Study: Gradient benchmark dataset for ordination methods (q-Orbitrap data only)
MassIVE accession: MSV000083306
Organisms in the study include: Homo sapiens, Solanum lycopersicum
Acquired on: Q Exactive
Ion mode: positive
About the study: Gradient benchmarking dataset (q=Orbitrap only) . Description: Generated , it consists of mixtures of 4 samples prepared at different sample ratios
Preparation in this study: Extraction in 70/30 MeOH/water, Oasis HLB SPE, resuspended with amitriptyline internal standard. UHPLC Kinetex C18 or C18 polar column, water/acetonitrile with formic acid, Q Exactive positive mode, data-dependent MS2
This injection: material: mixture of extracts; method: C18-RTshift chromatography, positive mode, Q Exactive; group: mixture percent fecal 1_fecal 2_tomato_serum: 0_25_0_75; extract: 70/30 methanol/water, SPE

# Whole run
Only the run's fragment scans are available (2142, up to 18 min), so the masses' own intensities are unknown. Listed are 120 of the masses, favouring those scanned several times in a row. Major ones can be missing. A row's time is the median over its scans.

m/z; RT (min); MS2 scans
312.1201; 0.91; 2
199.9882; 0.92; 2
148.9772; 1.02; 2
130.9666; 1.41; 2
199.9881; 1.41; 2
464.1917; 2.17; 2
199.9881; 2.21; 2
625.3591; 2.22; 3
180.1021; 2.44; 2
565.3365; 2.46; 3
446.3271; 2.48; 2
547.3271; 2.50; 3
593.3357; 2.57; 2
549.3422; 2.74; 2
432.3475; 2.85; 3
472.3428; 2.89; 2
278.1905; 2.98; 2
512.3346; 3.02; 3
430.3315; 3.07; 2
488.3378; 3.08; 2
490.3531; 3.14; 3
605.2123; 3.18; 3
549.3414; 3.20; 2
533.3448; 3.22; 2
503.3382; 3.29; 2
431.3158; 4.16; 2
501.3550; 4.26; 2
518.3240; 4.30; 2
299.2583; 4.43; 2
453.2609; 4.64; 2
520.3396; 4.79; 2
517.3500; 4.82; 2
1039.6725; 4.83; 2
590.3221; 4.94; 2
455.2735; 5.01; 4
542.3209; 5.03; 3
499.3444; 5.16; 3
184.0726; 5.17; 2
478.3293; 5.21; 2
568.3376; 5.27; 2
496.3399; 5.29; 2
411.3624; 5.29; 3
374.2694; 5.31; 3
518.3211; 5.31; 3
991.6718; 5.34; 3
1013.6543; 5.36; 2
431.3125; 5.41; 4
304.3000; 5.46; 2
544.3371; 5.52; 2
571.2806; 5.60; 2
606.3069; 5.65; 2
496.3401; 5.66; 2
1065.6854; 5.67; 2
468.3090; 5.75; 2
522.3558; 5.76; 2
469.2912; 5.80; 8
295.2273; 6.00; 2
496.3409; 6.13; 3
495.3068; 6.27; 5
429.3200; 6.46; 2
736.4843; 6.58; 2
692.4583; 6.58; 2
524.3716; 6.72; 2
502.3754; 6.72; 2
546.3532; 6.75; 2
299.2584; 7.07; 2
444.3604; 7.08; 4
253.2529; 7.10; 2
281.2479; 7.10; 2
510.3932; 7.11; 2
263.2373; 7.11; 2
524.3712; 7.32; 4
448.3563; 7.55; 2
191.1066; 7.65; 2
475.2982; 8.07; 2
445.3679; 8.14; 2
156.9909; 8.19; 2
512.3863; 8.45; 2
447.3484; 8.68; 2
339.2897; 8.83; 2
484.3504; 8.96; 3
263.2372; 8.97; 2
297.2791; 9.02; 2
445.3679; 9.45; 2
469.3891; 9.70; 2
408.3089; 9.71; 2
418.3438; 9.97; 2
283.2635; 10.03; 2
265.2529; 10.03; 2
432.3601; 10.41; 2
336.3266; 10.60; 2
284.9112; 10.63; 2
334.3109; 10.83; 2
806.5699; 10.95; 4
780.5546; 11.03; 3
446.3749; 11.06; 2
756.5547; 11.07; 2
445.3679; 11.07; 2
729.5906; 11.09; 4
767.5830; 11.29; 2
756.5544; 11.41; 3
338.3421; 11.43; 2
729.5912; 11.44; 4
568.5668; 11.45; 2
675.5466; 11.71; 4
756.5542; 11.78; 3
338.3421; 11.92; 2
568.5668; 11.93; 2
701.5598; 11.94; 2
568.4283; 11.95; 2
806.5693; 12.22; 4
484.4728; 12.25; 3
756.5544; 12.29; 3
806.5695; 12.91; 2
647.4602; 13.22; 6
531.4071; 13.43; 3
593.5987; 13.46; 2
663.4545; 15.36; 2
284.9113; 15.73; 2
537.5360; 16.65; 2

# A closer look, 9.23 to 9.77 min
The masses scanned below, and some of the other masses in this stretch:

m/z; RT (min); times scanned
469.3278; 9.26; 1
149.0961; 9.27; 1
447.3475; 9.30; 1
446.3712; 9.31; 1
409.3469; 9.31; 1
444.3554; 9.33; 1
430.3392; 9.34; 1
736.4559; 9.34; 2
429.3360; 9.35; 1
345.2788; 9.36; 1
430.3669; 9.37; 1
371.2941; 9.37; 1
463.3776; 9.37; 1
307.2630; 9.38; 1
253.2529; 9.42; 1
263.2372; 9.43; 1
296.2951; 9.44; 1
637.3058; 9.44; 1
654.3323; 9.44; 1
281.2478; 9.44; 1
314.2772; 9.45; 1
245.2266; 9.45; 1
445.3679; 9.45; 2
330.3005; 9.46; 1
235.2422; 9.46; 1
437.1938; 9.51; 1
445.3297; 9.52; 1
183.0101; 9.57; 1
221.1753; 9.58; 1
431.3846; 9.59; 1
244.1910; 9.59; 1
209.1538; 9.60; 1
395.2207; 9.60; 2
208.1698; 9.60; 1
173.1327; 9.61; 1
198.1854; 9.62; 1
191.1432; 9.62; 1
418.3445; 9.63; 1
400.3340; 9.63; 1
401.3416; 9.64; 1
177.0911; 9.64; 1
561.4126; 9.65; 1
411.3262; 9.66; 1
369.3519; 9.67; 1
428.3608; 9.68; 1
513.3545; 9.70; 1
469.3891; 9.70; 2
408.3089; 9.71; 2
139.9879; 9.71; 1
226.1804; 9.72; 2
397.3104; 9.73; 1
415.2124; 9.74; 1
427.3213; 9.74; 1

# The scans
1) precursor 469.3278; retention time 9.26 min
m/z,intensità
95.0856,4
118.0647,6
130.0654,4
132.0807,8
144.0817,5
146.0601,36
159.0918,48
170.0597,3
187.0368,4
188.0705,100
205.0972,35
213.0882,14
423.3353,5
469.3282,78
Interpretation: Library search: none. No formula scored well. Small ions: 159.0918 C10H11N2+, 132.0807 C9H10N+, 118.0647 C8H8N+. Possible markers: 159.0918 (tryptophan immonium).

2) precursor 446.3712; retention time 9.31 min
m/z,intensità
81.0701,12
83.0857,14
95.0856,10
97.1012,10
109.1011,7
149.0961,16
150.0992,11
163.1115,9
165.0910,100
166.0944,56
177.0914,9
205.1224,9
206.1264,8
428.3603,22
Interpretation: Composition C29H49O3+; not identified further. (p = 0.98) Class: Prenol lipids. What was isolated is the M+1 isotope of that ion.

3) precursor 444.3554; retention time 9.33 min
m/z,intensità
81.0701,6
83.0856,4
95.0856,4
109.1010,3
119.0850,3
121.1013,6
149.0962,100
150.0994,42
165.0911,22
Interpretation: Best ion formula, uncertain: C29H47O3+. What was isolated is the M+1 isotope of that ion. (p = 0.77)

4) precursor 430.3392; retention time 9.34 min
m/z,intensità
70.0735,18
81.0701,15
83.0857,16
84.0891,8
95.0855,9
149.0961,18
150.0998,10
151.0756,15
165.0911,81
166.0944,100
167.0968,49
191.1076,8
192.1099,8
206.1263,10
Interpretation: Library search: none. No formula scored well. Small ions: 151.0756 C9H11O2+, 149.0961 C10H13O+, 95.0855 C7H11+, 83.0857 C6H11+, 81.0701 C6H9+.

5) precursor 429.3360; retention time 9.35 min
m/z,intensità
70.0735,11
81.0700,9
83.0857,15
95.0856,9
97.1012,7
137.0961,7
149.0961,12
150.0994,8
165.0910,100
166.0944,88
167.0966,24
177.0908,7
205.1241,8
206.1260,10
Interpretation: Best ion formula, uncertain: C28H45O3+. This scan alone may not settle the call. (p = 0.69).
Peak formulas, by exact mass:
177.0908 C11H13O2+
165.0910 C10H13O2+
149.0961 C10H13O+
137.0961 C9H13O+
97.1012 C7H13+
95.0856 C7H11+
83.0857 C6H11+
81.0700 C6H9+

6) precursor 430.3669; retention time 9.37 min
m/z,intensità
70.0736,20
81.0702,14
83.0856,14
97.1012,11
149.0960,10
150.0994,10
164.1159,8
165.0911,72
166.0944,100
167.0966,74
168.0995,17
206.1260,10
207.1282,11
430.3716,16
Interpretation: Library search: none. No formula scored well. Small ions: 149.0960 C10H13O+, 97.1012 C7H13+, 83.0856 C6H11+, 81.0702 C6H9+.

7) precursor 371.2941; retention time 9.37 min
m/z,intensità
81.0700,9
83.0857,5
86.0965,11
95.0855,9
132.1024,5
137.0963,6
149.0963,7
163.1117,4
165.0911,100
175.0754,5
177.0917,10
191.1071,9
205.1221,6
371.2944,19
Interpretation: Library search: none. No formula scored well. Small ions: 149.0963 C10H13O+, 137.0963 C9H13O+, 132.1024 C6H14NO2+, 95.0855 C7H11+, 86.0965 C5H12N+, 83.0857 C6H11+, 81.0700 C6H9+.

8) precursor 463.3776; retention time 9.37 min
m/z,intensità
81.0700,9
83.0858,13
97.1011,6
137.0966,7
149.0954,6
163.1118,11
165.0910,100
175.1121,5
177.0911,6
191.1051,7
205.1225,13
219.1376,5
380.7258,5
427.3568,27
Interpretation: Likely formula C29H50O4 ([M+H]+, ion C29H51O4+). (p = 0.94). Class: Prenol lipids.
Peak formulas, by exact mass:
427.3568 C29H47O2+ (2 H2O lost)
219.1376 C14H19O2+
205.1225 C13H17O2+
177.0911 C11H13O2+
175.1121 C12H15O+
165.0910 C10H13O2+
163.1118 C11H15O+
149.0954 C10H13O+
137.0966 C9H13O+
97.1011 C7H13+
83.0858 C6H11+
81.0700 C6H9+
Chance of each structure for C29H50O4 [M+H]+:
Cc1c(C)c2c(c(C)c1O)CCC(C)(CCCC(C)CCCC(C)(O)CCCC(C)(C)O)O2 (24%)
Cc1c(C)c2c(c(C)c1O)CCC(C)(CCCC(C)CC(O)CC(C)CCCC(C)(C)O)O2 (9%)
other (67%)

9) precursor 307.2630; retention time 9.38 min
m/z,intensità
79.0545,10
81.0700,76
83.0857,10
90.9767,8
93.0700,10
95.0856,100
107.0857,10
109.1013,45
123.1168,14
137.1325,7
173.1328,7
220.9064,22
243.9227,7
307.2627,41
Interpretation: Likely formula C20H34O2 ([M+H]+, ion C20H35O2+). (p = 0.93). Class: Fatty Acyls.
Peak formulas, by exact mass:
307.2627 precursor
137.1325 C10H17+
123.1168 C9H15+
109.1013 C8H13+
107.0857 C8H11+
95.0856 C7H11+
93.0700 C7H9+
83.0857 C6H11+
81.0700 C6H9+
79.0545 C6H7+

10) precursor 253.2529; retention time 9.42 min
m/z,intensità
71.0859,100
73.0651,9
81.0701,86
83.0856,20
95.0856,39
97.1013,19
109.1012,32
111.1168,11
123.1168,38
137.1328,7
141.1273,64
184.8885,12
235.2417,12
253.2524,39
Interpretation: Composition C17H33O+; not identified further. (p = 1.00). Class: Fatty Acyls.
Peak formulas, by exact mass:
253.2524 precursor
235.2417 C17H31+ (H2O lost)
141.1273 C9H17O+
137.1328 C10H17+
123.1168 C9H15+
111.1168 C8H15+
109.1012 C8H13+
97.1013 C7H13+
95.0856 C7H11+
83.0856 C6H11+
81.0701 C6H9+
73.0651 C4H9O+
71.0859 C5H11+

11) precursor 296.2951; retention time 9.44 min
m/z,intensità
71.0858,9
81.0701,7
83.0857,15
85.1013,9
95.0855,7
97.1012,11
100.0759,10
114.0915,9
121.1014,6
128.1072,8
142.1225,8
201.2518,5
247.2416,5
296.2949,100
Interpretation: Composition C19H38NO+; not identified further. (p = 0.99).
Peak formulas, by exact mass:
296.2949 precursor
247.2416 C18H31+
142.1225 C8H16NO+
128.1072 C7H14NO+
121.1014 C9H13+
114.0915 C6H12NO+
100.0759 C5H10NO+
97.1012 C7H13+
95.0855 C7H11+
85.1013 C6H13+
83.0857 C6H11+
81.0701 C6H9+
71.0858 C5H11+

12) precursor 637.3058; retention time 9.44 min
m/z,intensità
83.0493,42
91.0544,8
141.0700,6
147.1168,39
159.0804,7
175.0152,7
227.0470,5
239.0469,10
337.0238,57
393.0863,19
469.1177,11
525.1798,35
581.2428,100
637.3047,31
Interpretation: Best ion formula, uncertain: C33H51O8P2+. (p = 0.66).
Peak formulas, by exact mass:
637.3047 precursor
581.2428 C29H43O8P2+ (C4H8 lost)
525.1798 C25H35O8P2+
469.1177 C21H27O8P2+
393.0863 C15H23O8P2+
337.0238 C11H15O8P2+
239.0469 C11H12O4P+
227.0470 C10H12O4P+
175.0152 C6H8O4P+
159.0804 C11H11O+
147.1168 C11H15+
141.0700 C11H9+
91.0544 C7H7+
83.0493 C5H7O+
Chance of each structure for C33H50O8P2 [M+H]+:
CC(C)(C)c1ccc(OP2(=O)OCC3(CO2)COP(=O)(Oc2ccc(C(C)(C)C)cc2C(C)(C)C)OC3)c(C(C)(C)C)c1 (31%)
other (69%)

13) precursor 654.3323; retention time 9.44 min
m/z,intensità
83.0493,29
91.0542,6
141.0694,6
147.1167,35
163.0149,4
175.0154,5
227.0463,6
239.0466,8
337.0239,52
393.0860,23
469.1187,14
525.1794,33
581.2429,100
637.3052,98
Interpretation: Likely formula C33H50O8P2 ([M+NH4]+, ion C33H54NO8P2+). (p = 0.71).
Peak formulas, by exact mass:
637.3052 C33H51O8P2+ (NH3 lost)
581.2429 C29H43O8P2+ (C4H11N lost)
525.1794 C25H35O8P2+
469.1187 C21H27O8P2+
393.0860 C15H23O8P2+
337.0239 C11H15O8P2+
239.0466 C11H12O4P+
227.0463 C10H12O4P+
175.0154 C6H8O4P+
147.1167 C11H15+
141.0694 C11H9+
91.0542 C7H7+
83.0493 C5H7O+
Chance of each structure for C33H50O8P2 [M+NH4]+:
CC(C)(C)c1ccc(OP2(=O)OCC3(CO2)COP(=O)(Oc2ccc(C(C)(C)C)cc2C(C)(C)C)OC3)c(C(C)(C)C)c1 (34%)
other (66%)

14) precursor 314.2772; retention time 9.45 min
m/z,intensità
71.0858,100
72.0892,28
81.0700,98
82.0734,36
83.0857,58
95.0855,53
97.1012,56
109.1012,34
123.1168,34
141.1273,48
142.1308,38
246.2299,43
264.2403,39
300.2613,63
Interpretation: Likely formula C19H36O3 ([M+H]+, ion C19H37O3+). (p = 0.92) Class: Fatty Acyls. What was isolated is the M+1 isotope of that ion.

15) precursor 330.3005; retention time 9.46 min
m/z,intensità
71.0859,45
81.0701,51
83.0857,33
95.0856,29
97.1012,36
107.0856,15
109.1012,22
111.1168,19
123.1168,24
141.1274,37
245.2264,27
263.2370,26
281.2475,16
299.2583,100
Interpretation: Composition C19H40NO3+; not identified further. (p = 1.00).
Peak formulas, by exact mass:
299.2583 C18H35O3+ (CH5N lost)
281.2475 C18H33O2+
263.2370 C18H31O+
245.2264 C18H29+
141.1274 C9H17O+
123.1168 C9H15+
111.1168 C8H15+
109.1012 C8H13+
107.0856 C8H11+
97.1012 C7H13+
95.0856 C7H11+
83.0857 C6H11+
81.0701 C6H9+
71.0859 C5H11+

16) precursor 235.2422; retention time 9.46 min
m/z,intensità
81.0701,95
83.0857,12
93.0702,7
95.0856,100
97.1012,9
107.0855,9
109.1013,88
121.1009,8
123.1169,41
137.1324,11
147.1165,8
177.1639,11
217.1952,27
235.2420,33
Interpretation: Composition C17H31+; not identified further. (p = 1.00).
Peak formulas, by exact mass:
235.2420 precursor
177.1639 C13H21+ (C4H10 lost)
137.1324 C10H17+ (C7H14 lost)
123.1169 C9H15+
121.1009 C9H13+
109.1013 C8H13+
107.0855 C8H11+
97.1012 C7H13+
95.0856 C7H11+
93.0702 C7H9+
83.0857 C6H11+
81.0701 C6H9+

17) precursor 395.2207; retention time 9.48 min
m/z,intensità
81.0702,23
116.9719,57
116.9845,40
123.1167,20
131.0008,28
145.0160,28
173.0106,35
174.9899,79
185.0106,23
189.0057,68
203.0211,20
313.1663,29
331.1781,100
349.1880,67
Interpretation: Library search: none. No formula scored well. Small ions: 123.1167 C9H15+, 81.0702 C6H9+.

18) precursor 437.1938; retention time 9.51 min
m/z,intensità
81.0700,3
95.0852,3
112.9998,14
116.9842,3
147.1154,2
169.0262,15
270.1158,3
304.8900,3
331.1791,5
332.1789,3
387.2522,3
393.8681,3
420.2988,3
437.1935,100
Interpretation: Likely formula C24H30O6 ([M+Na]+, ion C24H30NaO6+). (p = 0.80).
Peak formulas, by exact mass:
437.1935 precursor
169.0262 C9H6NaO2+
95.0852 C7H11+
81.0700 C6H9+
Chance of each structure for C24H30O6 [M+Na]+:
Eplerenone, COC(=O)C1CC2=CC(=O)CCC2(C)C23OC2CC2(C)C(CCC24CCC(=O)O4)C13 (34%)
other (66%)

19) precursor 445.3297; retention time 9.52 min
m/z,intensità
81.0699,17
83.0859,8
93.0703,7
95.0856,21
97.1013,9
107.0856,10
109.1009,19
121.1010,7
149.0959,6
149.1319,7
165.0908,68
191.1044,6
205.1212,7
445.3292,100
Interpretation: Composition C28H45O4+; not identified further. (p = 0.95).
Peak formulas, by exact mass:
445.3292 precursor
165.0908 C10H13O2+
149.1319 C11H17+
149.0959 C10H13O+
121.1010 C9H13+
109.1009 C8H13+
107.0856 C8H11+
97.1013 C7H13+
95.0856 C7H11+
93.0703 C7H9+
83.0859 C6H11+
81.0699 C6H9+

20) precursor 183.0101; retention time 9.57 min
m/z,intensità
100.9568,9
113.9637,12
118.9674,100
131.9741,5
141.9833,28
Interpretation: Likely inorganic or metal-containing ion. (p = 0.80)

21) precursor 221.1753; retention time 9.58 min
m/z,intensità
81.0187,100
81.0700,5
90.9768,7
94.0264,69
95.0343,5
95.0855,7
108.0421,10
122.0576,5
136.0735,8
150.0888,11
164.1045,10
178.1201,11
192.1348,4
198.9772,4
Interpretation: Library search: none. Ranked ion formulas (unconfirmed): C11H25O4+, score 0.78. If right, neutral C11H24O4, [M+H]+. If C11H25O4+: fragment formulas: 95.0855 C7H11+, 95.0343 C2H7O4+, 81.0700 C6H9+.

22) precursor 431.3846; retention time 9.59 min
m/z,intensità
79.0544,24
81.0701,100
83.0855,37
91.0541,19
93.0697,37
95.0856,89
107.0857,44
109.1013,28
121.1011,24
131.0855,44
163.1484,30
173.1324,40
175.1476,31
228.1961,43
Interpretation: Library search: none. Ranked ion formulas (unconfirmed): C24H51N2O4+, score 0.66. If C24H51N2O4+: fragments: 228.1961 C13H26NO2+, 175.1476 C13H19+, 173.1324 C13H17+, 163.1484 C12H19+, 131.0855 C10H11+, 121.1011 C9H13+, 109.1013 C8H13+, 107.0857 C8H11+, 95.0856 C7H11+, 93.0697 C7H9+, 91.0541 C7H7+, 83.0855 C6H11+, 81.0701 C6H9+, 79.0544 C6H7+.

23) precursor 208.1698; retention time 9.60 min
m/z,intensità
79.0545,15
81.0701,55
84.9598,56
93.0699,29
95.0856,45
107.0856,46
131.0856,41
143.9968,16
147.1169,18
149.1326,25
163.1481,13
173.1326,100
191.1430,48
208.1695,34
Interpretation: Composition C13H22NO+; not identified further. (p = 0.99).
Peak formulas, by exact mass:
208.1695 precursor
191.1430 C13H19O+ (NH3 lost)
173.1326 C13H17+ (H2O + NH3 lost)
163.1481 C12H19+ (CH3NO lost)
149.1326 C11H17+ (C2H5NO lost)
147.1169 C11H15+ (C2H7NO lost)
131.0856 C10H11+
107.0856 C8H11+
95.0856 C7H11+
93.0699 C7H9+
81.0701 C6H9+
79.0545 C6H7+

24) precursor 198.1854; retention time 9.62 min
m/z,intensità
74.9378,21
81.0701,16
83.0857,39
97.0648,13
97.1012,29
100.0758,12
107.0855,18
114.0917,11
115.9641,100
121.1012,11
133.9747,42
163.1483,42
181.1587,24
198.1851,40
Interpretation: Composition C12H24NO+; not identified further. Possibly formed in the source. (p = 0.99).
Peak formulas, by exact mass:
198.1851 precursor
181.1587 C12H21O+ (NH3 lost)
163.1483 C12H19+ (H2O + NH3 lost)
121.1012 C9H13+
114.0917 C6H12NO+ (C6H12 lost)
107.0855 C8H11+
100.0758 C5H10NO+ (C7H14 lost)
97.1012 C7H13+
97.0648 C6H9O+
83.0857 C6H11+
81.0701 C6H9+

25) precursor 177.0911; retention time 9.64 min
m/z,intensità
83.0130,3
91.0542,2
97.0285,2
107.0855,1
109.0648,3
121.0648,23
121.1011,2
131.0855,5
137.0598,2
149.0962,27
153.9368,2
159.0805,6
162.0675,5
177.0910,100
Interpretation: Composition C11H13O2+; not identified further. (p = 0.99).
Peak formulas, by exact mass:
177.0910 precursor
162.0675 C10H10O2+•
159.0805 C11H11O+ (H2O lost)
149.0962 C10H13O+ (CO lost)
137.0598 C8H9O2+ (C3H4 lost)
131.0855 C10H11+ (CH2O2 lost)
121.1011 C9H13+ (C2O2 lost)
121.0648 C8H9O+ (C3H4O lost)
109.0648 C7H9O+ (C4H4O lost)
97.0285 C5H5O2+ (C6H8 lost)
91.0542 C7H7+ (C4H6O2 lost)
83.0130 C4H3O2+ (C7H10 lost)

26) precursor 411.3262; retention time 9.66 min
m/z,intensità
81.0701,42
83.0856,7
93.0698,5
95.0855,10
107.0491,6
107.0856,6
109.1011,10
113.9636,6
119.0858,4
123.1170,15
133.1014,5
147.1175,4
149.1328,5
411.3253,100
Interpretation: Composition C28H43O2+; not identified further. (p = 1.00). Class: Steroids and steroid derivatives.
Peak formulas, by exact mass:
411.3253 precursor
149.1328 C11H17+
147.1175 C11H15+
133.1014 C10H13+
123.1170 C9H15+
119.0858 C9H11+
109.1011 C8H13+
107.0856 C8H11+
107.0491 C7H7O+
95.0855 C7H11+
93.0698 C7H9+
83.0856 C6H11+
81.0701 C6H9+

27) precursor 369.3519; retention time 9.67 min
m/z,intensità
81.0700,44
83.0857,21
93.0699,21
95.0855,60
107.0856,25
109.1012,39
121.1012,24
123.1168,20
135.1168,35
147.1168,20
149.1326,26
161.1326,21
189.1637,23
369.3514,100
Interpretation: Composition C27H45+; not identified further. (p = 1.00). Class: Steroids and steroid derivatives.
Peak formulas, by exact mass:
369.3514 precursor
189.1637 C14H21+
161.1326 C12H17+
149.1326 C11H17+
147.1168 C11H15+
135.1168 C10H15+
123.1168 C9H15+
121.1012 C9H13+
109.1012 C8H13+
107.0856 C8H11+
95.0855 C7H11+
93.0699 C7H9+
83.0857 C6H11+
81.0700 C6H9+

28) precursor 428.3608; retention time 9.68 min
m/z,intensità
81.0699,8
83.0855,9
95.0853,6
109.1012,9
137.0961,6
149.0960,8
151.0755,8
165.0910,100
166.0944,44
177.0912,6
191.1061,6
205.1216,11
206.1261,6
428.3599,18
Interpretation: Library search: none. No formula scored well. Small ions: 149.0960 C10H13O+, 137.0961 C9H13O+, 109.1012 C8H13+, 95.0853 C7H11+, 83.0855 C6H11+, 81.0699 C6H9+.

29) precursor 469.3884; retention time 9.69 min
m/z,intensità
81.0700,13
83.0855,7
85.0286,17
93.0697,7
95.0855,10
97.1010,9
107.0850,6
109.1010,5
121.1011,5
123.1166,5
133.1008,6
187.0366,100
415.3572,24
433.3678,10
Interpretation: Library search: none. No formula scored well. Losses from the precursor: 3 H2O to 415.3572. Small ions: 133.1008 C10H13+, 123.1166 C9H15+, 109.1010 C8H13+, 107.0850 C8H11+, 97.1010 C7H13+, 95.0855 C7H11+, 93.0697 C7H9+, 85.0286 C4H5O2+, 83.0855 C6H11+, 81.0700 C6H9+.

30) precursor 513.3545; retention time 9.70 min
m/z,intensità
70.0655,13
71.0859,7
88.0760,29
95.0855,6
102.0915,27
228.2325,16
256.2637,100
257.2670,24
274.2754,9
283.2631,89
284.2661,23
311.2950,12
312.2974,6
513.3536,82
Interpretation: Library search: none. Ranked ion formulas (unconfirmed): C27H49N2O7+, score 0.32. Small ions: 102.0915 C5H12NO+, 95.0855 C7H11+, 88.0760 C4H10NO+, 71.0859 C5H11+, 70.0655 C4H8N+.

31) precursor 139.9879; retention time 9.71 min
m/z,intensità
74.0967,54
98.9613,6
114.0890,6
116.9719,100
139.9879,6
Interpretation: Likely inorganic or metal-containing ion. (p = 0.80)

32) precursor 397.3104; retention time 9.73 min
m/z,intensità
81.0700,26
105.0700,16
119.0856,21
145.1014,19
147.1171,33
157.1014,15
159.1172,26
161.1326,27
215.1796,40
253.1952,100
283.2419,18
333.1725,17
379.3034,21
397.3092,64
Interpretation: Composition C27H41O2+; not identified further. (p = 1.00).
Peak formulas, by exact mass:
397.3092 precursor
283.2419 C21H31+
253.1952 C19H25+
215.1796 C16H23+
161.1326 C12H17+
159.1172 C12H15+
157.1014 C12H13+
147.1171 C11H15+
145.1014 C11H13+
119.0856 C9H11+
105.0700 C8H9+
81.0700 C6H9+

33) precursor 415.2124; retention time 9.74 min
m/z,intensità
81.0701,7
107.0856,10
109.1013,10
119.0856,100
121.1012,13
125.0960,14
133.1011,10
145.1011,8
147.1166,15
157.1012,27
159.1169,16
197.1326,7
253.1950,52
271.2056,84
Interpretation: Best ion formula, uncertain: C24H31O6+. (p = 0.81).
Peak formulas, by exact mass:
271.2056 C19H27O+
253.1950 C19H25+
197.1326 C15H17+
159.1169 C12H15+
157.1012 C12H13+
147.1166 C11H15+
145.1011 C11H13+
133.1011 C10H13+
125.0960 C8H13O+
121.1012 C9H13+
119.0856 C9H11+
109.1013 C8H13+
107.0856 C8H11+
81.0701 C6H9+

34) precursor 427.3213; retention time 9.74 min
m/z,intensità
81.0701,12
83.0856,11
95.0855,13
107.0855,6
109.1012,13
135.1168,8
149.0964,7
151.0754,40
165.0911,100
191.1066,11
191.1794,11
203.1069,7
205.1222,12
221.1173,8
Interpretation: Composition C28H43O3+; not identified further. (p = 0.99). Class: Prenol lipids.
Peak formulas, by exact mass:
221.1173 C13H17O3+
205.1222 C13H17O2+
203.1069 C13H15O2+
191.1794 C14H23+
191.1066 C12H15O2+
165.0911 C10H13O2+
151.0754 C9H11O2+
149.0964 C10H13O+
135.1168 C10H15+
109.1012 C8H13+
107.0855 C8H11+
95.0855 C7H11+
83.0856 C6H11+
81.0701 C6H9+

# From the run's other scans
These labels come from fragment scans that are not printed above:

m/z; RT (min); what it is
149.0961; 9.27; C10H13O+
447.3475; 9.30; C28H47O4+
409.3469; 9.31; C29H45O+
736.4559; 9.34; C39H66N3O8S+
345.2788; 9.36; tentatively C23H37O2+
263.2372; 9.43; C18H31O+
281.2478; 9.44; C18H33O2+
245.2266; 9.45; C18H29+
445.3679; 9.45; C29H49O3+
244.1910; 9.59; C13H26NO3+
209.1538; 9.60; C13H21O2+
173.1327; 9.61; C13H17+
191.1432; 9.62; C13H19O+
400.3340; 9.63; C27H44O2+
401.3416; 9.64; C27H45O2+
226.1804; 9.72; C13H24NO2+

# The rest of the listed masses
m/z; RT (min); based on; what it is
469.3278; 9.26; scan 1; unknown
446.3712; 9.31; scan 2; perhaps an isotope peak of C29H49O3+
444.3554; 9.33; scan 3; perhaps an isotope peak of C29H47O3+
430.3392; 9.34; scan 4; unknown
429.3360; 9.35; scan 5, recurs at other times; tentatively C28H45O3+ (perhaps background, or a peak's tail)
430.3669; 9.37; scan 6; unknown
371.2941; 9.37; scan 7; unknown
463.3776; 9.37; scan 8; probably C29H50O4 [M+H]+
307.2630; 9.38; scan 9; probably C20H34O2 [M+H]+
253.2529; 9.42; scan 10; C17H33O+
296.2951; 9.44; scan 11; C19H38NO+
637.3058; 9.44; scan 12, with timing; probably [M+H]+ of the molecule that gives 654.3323 (C33H50O8P2)
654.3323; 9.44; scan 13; probably C33H50O8P2 [M+NH4]+
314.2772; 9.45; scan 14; perhaps an isotope peak of C19H37O3+
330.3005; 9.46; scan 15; C19H40NO3+
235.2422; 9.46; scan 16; C17H31+
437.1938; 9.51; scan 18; probably C24H30O6 [M+Na]+
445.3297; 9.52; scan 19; C28H45O4+
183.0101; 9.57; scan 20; probably an inorganic or metal-containing ion
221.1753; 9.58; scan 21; unknown
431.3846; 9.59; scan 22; unknown
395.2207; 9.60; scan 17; unknown
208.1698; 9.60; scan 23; C13H22NO+
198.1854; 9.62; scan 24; C12H24NO+
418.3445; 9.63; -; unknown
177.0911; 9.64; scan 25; C11H13O2+
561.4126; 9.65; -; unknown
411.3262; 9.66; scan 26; C28H43O2+
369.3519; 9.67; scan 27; C27H45+
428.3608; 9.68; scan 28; unknown
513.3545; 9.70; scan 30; unknown
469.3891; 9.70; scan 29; unknown
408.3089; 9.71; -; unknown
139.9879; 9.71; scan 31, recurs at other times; probably an inorganic or metal-containing ion (perhaps background, or a peak's tail)
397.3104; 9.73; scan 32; C27H41O2+
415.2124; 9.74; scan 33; tentatively C24H31O6+
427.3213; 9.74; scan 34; C28H43O3+

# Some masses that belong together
- At 9.44 min, 2 masses probably come from one molecule, C33H50O8P2: 654.3323 [M+NH4]+ and 637.3058 [M+H]+.